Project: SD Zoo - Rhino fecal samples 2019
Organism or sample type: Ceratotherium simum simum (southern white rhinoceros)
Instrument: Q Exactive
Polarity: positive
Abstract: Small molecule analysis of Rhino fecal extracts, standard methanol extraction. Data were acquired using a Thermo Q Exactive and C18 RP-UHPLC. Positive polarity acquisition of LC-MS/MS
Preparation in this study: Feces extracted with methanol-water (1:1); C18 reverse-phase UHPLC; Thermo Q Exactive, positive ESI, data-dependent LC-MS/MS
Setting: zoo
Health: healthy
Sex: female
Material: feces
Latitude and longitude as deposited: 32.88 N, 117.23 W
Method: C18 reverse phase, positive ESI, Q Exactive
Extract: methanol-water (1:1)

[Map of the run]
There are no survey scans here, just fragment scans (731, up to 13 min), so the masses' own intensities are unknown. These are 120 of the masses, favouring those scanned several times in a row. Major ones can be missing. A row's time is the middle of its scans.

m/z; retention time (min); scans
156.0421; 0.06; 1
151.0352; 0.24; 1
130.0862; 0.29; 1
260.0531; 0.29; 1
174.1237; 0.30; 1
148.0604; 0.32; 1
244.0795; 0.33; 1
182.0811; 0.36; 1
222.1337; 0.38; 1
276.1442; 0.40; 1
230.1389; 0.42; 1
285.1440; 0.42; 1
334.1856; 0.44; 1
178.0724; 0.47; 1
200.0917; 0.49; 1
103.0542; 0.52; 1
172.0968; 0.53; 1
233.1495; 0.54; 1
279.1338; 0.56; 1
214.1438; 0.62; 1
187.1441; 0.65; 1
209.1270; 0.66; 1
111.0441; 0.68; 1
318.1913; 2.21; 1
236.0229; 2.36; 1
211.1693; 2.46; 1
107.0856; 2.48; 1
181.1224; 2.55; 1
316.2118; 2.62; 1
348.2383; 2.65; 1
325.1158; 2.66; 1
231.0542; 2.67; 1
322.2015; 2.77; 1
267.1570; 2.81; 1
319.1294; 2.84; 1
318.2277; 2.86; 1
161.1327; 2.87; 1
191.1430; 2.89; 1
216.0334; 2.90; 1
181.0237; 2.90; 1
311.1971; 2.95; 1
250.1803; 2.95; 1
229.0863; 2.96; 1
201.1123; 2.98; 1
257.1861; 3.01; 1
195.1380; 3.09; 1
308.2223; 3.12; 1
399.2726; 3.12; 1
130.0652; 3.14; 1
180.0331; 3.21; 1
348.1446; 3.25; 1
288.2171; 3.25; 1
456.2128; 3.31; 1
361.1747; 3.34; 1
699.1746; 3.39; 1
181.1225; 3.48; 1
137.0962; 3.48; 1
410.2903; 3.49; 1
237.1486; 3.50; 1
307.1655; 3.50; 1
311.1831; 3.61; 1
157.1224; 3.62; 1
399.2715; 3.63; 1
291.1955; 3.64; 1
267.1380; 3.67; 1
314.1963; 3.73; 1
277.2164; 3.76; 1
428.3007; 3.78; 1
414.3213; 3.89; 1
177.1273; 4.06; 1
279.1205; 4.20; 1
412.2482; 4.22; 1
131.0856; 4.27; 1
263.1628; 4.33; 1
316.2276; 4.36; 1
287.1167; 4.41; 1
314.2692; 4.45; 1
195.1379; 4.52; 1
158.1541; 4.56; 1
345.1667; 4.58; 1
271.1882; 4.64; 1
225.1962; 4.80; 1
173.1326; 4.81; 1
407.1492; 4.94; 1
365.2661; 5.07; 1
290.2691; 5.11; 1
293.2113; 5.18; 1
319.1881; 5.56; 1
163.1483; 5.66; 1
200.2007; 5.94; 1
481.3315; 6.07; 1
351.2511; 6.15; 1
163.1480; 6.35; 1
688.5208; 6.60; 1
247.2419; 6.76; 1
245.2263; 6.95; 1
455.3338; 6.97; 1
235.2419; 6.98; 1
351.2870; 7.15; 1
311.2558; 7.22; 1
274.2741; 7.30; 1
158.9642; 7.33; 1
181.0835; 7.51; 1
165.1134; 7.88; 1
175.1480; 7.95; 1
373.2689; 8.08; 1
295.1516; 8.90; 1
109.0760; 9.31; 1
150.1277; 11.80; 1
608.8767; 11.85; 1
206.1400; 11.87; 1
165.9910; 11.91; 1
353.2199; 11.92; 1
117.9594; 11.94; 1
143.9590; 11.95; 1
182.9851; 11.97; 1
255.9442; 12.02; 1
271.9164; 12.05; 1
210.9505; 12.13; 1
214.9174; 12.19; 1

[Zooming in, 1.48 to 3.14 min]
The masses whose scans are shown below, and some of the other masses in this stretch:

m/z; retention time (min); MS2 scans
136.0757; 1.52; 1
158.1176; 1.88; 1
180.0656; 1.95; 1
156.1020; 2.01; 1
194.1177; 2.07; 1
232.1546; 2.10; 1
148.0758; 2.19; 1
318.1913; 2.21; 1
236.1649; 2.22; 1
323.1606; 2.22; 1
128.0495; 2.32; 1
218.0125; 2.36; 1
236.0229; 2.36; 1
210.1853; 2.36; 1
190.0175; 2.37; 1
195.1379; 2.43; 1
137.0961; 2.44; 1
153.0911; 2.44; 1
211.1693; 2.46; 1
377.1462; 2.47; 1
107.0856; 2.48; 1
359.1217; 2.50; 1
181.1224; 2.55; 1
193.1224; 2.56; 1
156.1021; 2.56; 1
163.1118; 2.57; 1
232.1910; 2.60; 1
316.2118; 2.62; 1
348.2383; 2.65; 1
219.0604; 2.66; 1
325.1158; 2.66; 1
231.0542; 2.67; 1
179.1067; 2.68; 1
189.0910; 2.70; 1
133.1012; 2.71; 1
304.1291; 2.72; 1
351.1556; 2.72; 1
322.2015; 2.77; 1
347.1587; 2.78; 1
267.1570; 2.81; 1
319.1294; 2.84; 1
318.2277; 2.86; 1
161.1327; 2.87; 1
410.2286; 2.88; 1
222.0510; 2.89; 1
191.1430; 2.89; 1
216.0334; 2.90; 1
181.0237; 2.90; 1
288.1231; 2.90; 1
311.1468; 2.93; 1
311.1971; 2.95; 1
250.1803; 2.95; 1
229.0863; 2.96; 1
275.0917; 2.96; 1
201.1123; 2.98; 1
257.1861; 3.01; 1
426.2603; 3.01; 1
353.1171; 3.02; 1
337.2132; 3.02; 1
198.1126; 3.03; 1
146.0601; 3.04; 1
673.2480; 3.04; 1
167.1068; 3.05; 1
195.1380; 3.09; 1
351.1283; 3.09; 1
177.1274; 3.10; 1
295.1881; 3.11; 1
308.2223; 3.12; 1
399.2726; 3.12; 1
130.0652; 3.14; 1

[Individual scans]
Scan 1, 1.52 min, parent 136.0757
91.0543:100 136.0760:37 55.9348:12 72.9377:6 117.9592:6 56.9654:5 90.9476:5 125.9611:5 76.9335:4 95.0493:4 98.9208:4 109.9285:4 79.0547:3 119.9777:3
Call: Composition C8H10NO+; not identified further. (p = 0.97). Likely class: Benzene and substituted derivatives. This scan alone may not settle the call.
Peak formulas, by exact mass: 91.0543 C7H7+ (loss of CH3NO); 95.0493 C6H7O+ (loss of C2H3N); 136.0760 C8H10NO+ (precursor)

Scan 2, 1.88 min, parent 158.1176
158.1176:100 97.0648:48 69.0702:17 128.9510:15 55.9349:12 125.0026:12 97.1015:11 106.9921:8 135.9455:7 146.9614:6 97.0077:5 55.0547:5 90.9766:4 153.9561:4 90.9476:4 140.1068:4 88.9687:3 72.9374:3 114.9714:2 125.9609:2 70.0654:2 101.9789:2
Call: Composition C8H16NO2+; not identified further. This scan alone may not settle the call. (p = 0.98).
Peak formulas, by exact mass: 55.0547 C4H7+ (loss of C4H9NO2); 69.0702 C5H9+ (loss of C3H7NO2); 97.0648 C6H9O+ (loss of C2H7NO); 97.1015 C7H13+ (loss of CH3NO2); 140.1068 C8H14NO+ (loss of H2O); 158.1176 C8H16NO2+ (precursor)

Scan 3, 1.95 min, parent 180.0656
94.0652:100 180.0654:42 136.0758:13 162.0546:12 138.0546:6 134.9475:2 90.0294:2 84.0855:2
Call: 4-Acetamidobenzoic acid, CC(=O)Nc1ccc(C(=O)O)cc1; C9H9NO3, [M+H]+. No standard was run. (p = 0.91).
Peak formulas, by exact mass: 94.0652 C6H8N+ (loss of C3H2O3); 136.0758 C8H10NO+ (loss of CO2); 138.0546 C7H8NO2+ (loss of C2H2O); 162.0546 C9H8NO2+ (loss of H2O); 180.0654 C9H10NO3+ (precursor)
Candidates for C9H9NO3 [M+H]+, with the chance of each: 4-Acetamidobenzoic acid, CC(=O)Nc1ccc(C(=O)O)cc1 0.91; something else 0.09

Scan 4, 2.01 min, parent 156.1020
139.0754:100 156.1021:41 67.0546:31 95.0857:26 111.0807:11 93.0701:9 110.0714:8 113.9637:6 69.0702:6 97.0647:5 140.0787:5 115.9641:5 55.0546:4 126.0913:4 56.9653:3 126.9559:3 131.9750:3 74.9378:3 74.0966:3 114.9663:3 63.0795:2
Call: Composition C8H14NO2+; not identified further. (p = 0.99).
Peak formulas, by exact mass: 55.0546 C4H7+ (loss of C4H7NO2); 67.0546 C5H7+ (loss of C3H7NO2); 69.0702 C5H9+ (loss of C3H5NO2); 93.0701 C7H9+ (loss of CH5NO2); 95.0857 C7H11+ (loss of CH3NO2); 97.0647 C6H9O+ (loss of C2H5NO); 111.0807 C7H11O+ (loss of CH3NO); 139.0754 C8H11O2+ (loss of NH3); 156.1021 C8H14NO2+ (precursor)

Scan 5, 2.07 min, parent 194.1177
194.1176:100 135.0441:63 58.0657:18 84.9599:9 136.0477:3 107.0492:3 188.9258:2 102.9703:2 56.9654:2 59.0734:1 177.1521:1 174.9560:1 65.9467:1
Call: Composition C11H16NO2+; not identified further. (p = 1.00).
Peak formulas, by exact mass: 58.0657 C3H8N+ (loss of C8H8O2); 107.0492 C7H7O+ (loss of C4H9NO); 135.0441 C8H7O2+ (loss of C3H9N); 194.1176 C11H16NO2+ (precursor)
Candidates for C11H16NO2 [M]+, with the chance of each: (4-carboxyphenyl)methyl-trimethylazanium, C[N+](C)(C)Cc1ccc(C(=O)O)cc1 0.32; (3-carboxyphenyl)methyl-trimethylazanium, C[N+](C)(C)Cc1cccc(C(=O)O)c1 0.05; something else 0.63

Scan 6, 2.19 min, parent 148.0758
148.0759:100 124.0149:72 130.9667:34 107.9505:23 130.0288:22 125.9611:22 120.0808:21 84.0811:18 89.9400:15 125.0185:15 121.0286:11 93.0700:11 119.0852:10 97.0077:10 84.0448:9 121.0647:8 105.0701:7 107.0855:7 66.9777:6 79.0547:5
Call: Likely formula C9H9NO ([M+H]+, ion C9H10NO+). Much of the strong signal is not assigned to this ion.

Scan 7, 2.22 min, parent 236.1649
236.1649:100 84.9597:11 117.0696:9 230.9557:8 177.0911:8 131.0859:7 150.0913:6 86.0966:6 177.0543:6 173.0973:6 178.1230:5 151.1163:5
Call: Likely formula C14H21NO2 ([M+H]+, ion C14H22NO2+). This scan alone may not settle the call. (p = 0.77).
Peak formulas, by exact mass: 86.0966 C5H12N+ (loss of C9H10O2); 117.0696 C9H9+ (loss of C5H13NO2); 131.0859 C10H11+ (loss of C4H11NO2); 150.0913 C9H12NO+ (loss of C5H10O); 177.0911 C11H13O2+ (loss of C3H9N); 178.1230 C11H16NO+ (loss of C3H6O); 236.1649 C14H22NO2+ (precursor)
Candidates for C14H21NO2 [M+H]+, with the chance of each: Berefrine, CN1CC(c2cccc(O)c2)OC1C(C)(C)C 0.38; something else 0.62

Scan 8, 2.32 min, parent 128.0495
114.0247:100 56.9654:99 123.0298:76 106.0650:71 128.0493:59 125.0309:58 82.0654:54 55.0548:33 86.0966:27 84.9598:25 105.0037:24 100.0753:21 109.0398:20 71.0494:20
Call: Tentative composition C9H6N+. This ion alone may not settle the call. Much of the strong signal is not assigned to this ion.

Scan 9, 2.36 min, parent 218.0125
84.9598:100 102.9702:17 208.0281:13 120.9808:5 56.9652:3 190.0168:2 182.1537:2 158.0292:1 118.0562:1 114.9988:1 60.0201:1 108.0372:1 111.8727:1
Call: Reads as inorganic or metal-containing ion. (p = 0.80)

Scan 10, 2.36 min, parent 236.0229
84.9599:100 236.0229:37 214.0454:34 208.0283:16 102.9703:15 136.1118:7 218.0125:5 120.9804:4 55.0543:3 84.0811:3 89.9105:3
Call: Probably not a sample metabolite as such: calcium adduct ion, CaC9H10NO4+. (p = 0.57)

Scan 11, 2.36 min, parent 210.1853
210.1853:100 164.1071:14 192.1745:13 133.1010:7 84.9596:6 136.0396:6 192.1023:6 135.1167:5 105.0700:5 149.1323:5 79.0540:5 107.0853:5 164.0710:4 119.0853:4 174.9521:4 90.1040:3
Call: Tentative composition C13H24NO+.

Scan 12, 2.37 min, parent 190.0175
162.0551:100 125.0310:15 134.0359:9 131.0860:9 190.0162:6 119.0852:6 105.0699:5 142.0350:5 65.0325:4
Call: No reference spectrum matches. Formula: undetermined.

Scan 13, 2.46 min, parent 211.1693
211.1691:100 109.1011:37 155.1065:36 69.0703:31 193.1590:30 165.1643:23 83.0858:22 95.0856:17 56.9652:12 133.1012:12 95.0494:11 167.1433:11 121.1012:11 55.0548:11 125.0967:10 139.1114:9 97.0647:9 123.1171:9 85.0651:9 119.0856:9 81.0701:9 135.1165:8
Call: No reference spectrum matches. Formula: undetermined. Neutral losses: H2O to 193.1590, CH2O2 to 165.1643, C4H8 to 155.1065. Small ions: 167.1433 C11H19O+, 165.1643 C12H21+, 155.1065 C9H15O2+, 139.1114 C9H15O+, 135.1165 C10H15+, 123.1171 C9H15+, 121.1012 C9H13+, 109.1011 C8H13+, 97.0647 C6H9O+, 95.0856 C7H11+, 95.0494 C6H7O+, 85.0651 C5H9O+, 83.0858 C6H11+, 81.0701 C6H9+, 69.0703 C5H9+.

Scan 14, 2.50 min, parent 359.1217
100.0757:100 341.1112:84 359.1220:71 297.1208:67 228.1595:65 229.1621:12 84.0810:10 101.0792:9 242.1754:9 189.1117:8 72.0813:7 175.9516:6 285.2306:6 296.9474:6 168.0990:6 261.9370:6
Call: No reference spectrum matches. Ranked ion formulas (unconfirmed): C13H24KN2O7+ 0.79; C16H20N2NaO6+ 0.10. The first would be C13H24N2O7 as [M+K]+. If C13H24KN2O7+: fragment formulas: 341.1112 C13H22KN2O6+, 297.1208 C12H22KN2O4+, 228.1595 C12H22NO3+, 189.1117 C9H17O4+, 100.0757 C5H10NO+, 84.0810 C5H10N+, 72.0813 C4H10N+. Neutral losses: H2O to 341.1112.

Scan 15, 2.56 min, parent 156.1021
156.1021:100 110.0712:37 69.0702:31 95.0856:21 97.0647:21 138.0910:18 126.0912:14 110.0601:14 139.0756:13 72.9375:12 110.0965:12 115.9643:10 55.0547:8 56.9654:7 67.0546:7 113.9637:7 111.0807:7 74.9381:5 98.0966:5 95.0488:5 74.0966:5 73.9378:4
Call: Likely formula C8H13NO2 ([M+H]+, ion C8H14NO2+). (p = 0.72).
Peak formulas, by exact mass: 55.0547 C4H7+ (loss of C4H7NO2); 67.0546 C5H7+ (loss of C3H7NO2); 69.0702 C5H9+ (loss of C3H5NO2); 74.0966 C4H12N+ (loss of C4H2O2); 95.0488 C6H7O+ (loss of C2H7NO); 95.0856 C7H11+ (loss of CH3NO2); 97.0647 C6H9O+ (loss of C2H5NO); 98.0966 C6H12N+ (loss of C2H2O2); 110.0601 C6H8NO+ (loss of C2H6O); 110.0965 C7H12N+ (loss of CH2O2); 111.0807 C7H11O+ (loss of CH3NO); 126.0912 C7H12NO+ (loss of CH2O); 138.0910 C8H12NO+ (loss of H2O); 139.0756 C8H11O2+ (loss of NH3); 156.1021 C8H14NO2+ (precursor)

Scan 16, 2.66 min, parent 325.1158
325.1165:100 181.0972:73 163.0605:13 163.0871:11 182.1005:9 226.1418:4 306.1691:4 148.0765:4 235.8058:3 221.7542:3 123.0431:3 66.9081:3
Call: Likely formula C16H18N2O4 ([M+Na]+, ion C16H18N2NaO4+). This ion alone may not settle the call. (p = 0.79).
Peak formulas, by exact mass: 148.0765 C9H10NO+ (loss of C7H8NNaO3); 163.0871 C9H11N2O+ (loss of C7H7NaO3); 181.0972 C9H13N2O2+ (loss of C7H5NaO2); 325.1165 C16H18N2NaO4+ (precursor)

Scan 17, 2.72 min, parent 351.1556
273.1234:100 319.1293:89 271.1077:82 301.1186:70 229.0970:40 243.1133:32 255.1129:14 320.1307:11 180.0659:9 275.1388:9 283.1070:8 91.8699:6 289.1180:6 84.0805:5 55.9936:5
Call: Likely formula C17H22N2O6 ([M+H]+, ion C17H23N2O6+). (p = 0.88).
Peak formulas, by exact mass: 84.0805 C5H10N+; 180.0659 C9H10NO3+ (loss of C8H13NO3); 229.0970 C13H13N2O2+ (loss of C4H10O4); 243.1133 C14H15N2O2+ (loss of C3H8O4); 255.1129 C15H15N2O2+; 271.1077 C15H15N2O3+; 273.1234 C15H17N2O3+ (loss of C2H6O3); 275.1388 C15H19N2O3+ (loss of C2H4O3); 283.1070 C16H15N2O3+; 289.1180 C15H17N2O4+ (loss of C2H6O2); 301.1186 C16H17N2O4+; 319.1293 C16H19N2O5+ (loss of CH4O)

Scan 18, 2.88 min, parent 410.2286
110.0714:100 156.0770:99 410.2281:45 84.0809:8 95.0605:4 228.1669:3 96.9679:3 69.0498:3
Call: Tentative composition C20H32N3O6+. (p = 0.60). Likely class: Carboxylic acids and derivatives.
Peak formulas, by exact mass: 84.0809 C5H10N+; 95.0605 C5H7N2+; 110.0714 C5H8N3+; 156.0770 C6H10N3O2+; 410.2281 C20H32N3O6+ (precursor)

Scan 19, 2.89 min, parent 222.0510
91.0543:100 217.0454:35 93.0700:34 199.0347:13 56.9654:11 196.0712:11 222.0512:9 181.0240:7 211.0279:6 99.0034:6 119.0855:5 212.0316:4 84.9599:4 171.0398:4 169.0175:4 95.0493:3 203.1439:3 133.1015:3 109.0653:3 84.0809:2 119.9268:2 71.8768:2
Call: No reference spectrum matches. Formula: undetermined. Small ions: 91.0543 C7H7+. Often a marker: 91.0543 (benzyl or tropylium); isomers are possible.

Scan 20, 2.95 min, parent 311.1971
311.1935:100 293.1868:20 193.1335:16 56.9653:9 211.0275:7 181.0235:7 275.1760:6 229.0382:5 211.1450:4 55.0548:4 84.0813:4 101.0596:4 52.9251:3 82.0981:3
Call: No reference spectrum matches. Formula: undetermined. Neutral losses: H2O to 293.1868, 2 H2O to 275.1760. Small ions: 101.0596 C5H9O2+, 84.0813 C5H10N+. Often a marker: 84.0813 (lysine or pipecolate immonium); isomers are possible.

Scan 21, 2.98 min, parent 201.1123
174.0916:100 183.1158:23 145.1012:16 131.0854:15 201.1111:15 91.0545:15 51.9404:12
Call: Composition C10H17O4+; not identified further. May be an in-source fragment. Much of the strong signal is not assigned to this ion.

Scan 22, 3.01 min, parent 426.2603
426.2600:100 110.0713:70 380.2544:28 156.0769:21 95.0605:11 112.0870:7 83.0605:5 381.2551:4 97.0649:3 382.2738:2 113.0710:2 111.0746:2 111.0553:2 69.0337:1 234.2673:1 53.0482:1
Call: Likely formula C21H35N3O6 ([M+H]+, ion C21H36N3O6+). (p = 0.89). Likely class: Carboxylic acids and derivatives.
Peak formulas, by exact mass: 83.0605 C4H7N2+; 95.0605 C5H7N2+; 110.0713 C5H8N3+; 112.0870 C5H10N3+; 156.0769 C6H10N3O2+; 380.2544 C20H34N3O4+ (loss of CH2O2); 426.2600 C21H36N3O6+ (precursor)

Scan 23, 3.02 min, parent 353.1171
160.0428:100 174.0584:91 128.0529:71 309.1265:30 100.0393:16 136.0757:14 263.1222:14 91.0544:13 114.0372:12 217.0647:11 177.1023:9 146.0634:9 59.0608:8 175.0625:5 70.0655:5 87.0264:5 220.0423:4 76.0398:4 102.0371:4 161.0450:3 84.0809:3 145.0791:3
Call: Tentatively Benzylpenicilloic acid, CC1(C)SC(C(NC(=O)Cc2ccccc2)C(=O)O)NC1C(=O)O (C16H20N2O5S, [M+H]+). (p = 0.70). Likely class: Carboxylic acids and derivatives.
Peak formulas, by exact mass: 59.0608 C2H7N2+; 70.0655 C4H8N+; 87.0264 C4H7S+; 91.0544 C7H7+; 100.0393 C4H6NO2+; 114.0372 C5H8NS+; 128.0529 C6H10NS+; 136.0757 C8H10NO+; 146.0634 C6H12NOS+; 160.0428 C6H10NO2S+ (loss of C10H11NO3); 174.0584 C7H12NO2S+ (loss of C9H9NO3); 177.1023 C10H13N2O+ (loss of C6H8O4S); 217.0647 C8H13N2O3S+ (loss of C8H8O2); 220.0423 C11H10NO2S+ (loss of C5H11NO3); 263.1222 C14H19N2OS+ (loss of C2H2O4); 309.1265 C15H21N2O3S+ (loss of CO2)
Candidates for C16H20N2O5S [M+H]+, with the chance of each: Benzylpenicilloic acid, CC1(C)SC(C(NC(=O)Cc2ccccc2)C(=O)O)NC1C(=O)O 0.70; CC1(C)C(C(=O)O)N2C(=O)C(NC(=O)Cc3ccccc3)C2[SH]1O 0.07; something else 0.23

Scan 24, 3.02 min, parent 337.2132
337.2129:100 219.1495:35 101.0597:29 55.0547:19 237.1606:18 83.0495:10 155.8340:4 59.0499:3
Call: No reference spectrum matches. Formula: undetermined. Small ions: 101.0597 C5H9O2+, 83.0495 C5H7O+, 55.0547 C4H7+.

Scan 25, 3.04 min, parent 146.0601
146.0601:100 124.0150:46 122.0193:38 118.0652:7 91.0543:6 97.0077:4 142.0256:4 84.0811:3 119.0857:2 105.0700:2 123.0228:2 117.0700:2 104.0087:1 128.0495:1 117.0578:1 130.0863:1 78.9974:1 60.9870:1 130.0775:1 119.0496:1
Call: Composition C9H8NO+; not identified further.

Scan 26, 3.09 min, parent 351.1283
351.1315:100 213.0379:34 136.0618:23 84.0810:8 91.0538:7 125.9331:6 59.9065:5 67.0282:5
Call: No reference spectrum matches. Formula: undetermined. Small ions: 136.0618 C5H6N5+, 91.0538 C7H7+, 84.0810 C5H10N+. Often a marker: 136.0618 (protonated adenine), 91.0538 (benzyl or tropylium), 84.0810 (lysine or pipecolate immonium); isomers are possible.

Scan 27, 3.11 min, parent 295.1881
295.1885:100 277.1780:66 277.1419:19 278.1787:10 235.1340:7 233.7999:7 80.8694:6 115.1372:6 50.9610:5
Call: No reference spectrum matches. Ranked ion formulas (unconfirmed): C15H28NaO4+ 0.42. Neutral losses: H2O to 277.1780.

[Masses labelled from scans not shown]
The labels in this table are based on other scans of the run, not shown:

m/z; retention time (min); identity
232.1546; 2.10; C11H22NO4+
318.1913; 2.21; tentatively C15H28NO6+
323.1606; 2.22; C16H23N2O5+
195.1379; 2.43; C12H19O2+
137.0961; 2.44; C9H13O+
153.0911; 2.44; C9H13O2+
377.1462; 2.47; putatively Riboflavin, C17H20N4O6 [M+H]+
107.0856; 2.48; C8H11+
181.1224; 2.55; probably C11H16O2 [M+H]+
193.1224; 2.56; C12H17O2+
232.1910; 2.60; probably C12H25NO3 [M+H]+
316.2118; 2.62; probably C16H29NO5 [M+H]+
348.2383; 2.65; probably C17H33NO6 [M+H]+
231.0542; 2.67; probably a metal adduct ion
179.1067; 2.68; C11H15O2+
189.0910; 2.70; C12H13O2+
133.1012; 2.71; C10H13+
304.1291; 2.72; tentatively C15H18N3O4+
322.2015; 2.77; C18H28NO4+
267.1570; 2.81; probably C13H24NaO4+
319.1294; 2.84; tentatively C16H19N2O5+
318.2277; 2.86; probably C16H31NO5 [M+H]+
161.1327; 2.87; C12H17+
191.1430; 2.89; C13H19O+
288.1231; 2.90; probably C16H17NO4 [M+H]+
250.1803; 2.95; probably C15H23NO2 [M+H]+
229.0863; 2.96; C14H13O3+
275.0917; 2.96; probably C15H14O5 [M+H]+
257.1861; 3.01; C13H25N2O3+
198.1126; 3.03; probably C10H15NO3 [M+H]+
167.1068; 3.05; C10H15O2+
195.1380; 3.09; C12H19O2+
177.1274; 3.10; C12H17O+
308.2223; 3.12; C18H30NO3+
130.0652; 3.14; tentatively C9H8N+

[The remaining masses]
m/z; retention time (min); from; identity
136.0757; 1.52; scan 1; probably C8H10NO+
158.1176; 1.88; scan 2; probably C8H16NO2+
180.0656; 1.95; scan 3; 4-Acetamidobenzoic acid, C9H9NO3 [M+H]+
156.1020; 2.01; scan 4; C8H14NO2+
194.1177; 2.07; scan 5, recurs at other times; C11H16NO2+ (perhaps background, or a peak's tail)
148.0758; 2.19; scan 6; probably C9H9NO [M+H]+ (the spectrum may be mixed)
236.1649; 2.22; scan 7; probably C14H21NO2 [M+H]+
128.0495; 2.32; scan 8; tentatively C9H6N+ (the spectrum may be mixed)
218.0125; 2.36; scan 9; probably an inorganic or metal-containing ion
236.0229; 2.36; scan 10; probably a calcium adduct ion
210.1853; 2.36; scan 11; tentatively C13H24NO+
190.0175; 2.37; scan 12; unknown
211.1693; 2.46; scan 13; unknown
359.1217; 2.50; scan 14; unknown
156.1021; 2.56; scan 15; probably C8H13NO2 [M+H]+
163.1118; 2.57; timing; probably [M+H-H2O]+ of the molecule that gives 181.1224 (C11H16O2)
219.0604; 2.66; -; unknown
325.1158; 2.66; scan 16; probably C16H18N2O4 [M+Na]+
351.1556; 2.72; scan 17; probably C17H22N2O6 [M+H]+
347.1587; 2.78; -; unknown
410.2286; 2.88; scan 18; tentatively C20H32N3O6+
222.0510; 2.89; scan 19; unknown
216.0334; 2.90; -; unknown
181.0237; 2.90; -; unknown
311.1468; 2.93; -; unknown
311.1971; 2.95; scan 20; unknown
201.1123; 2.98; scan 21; probably C10H17O4+ (the spectrum may be mixed)
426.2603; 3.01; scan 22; probably C21H35N3O6 [M+H]+
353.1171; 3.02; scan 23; tentatively Benzylpenicilloic acid, C16H20N2O5S [M+H]+
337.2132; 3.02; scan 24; unknown
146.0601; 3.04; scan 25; probably C9H8NO+
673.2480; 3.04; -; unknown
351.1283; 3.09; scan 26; unknown
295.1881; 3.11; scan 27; unknown
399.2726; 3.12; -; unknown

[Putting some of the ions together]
- At 2.55 min, 2 masses probably come from one molecule, C11H16O2: 181.1224 [M+H]+ and 163.1118 [M+H-H2O]+.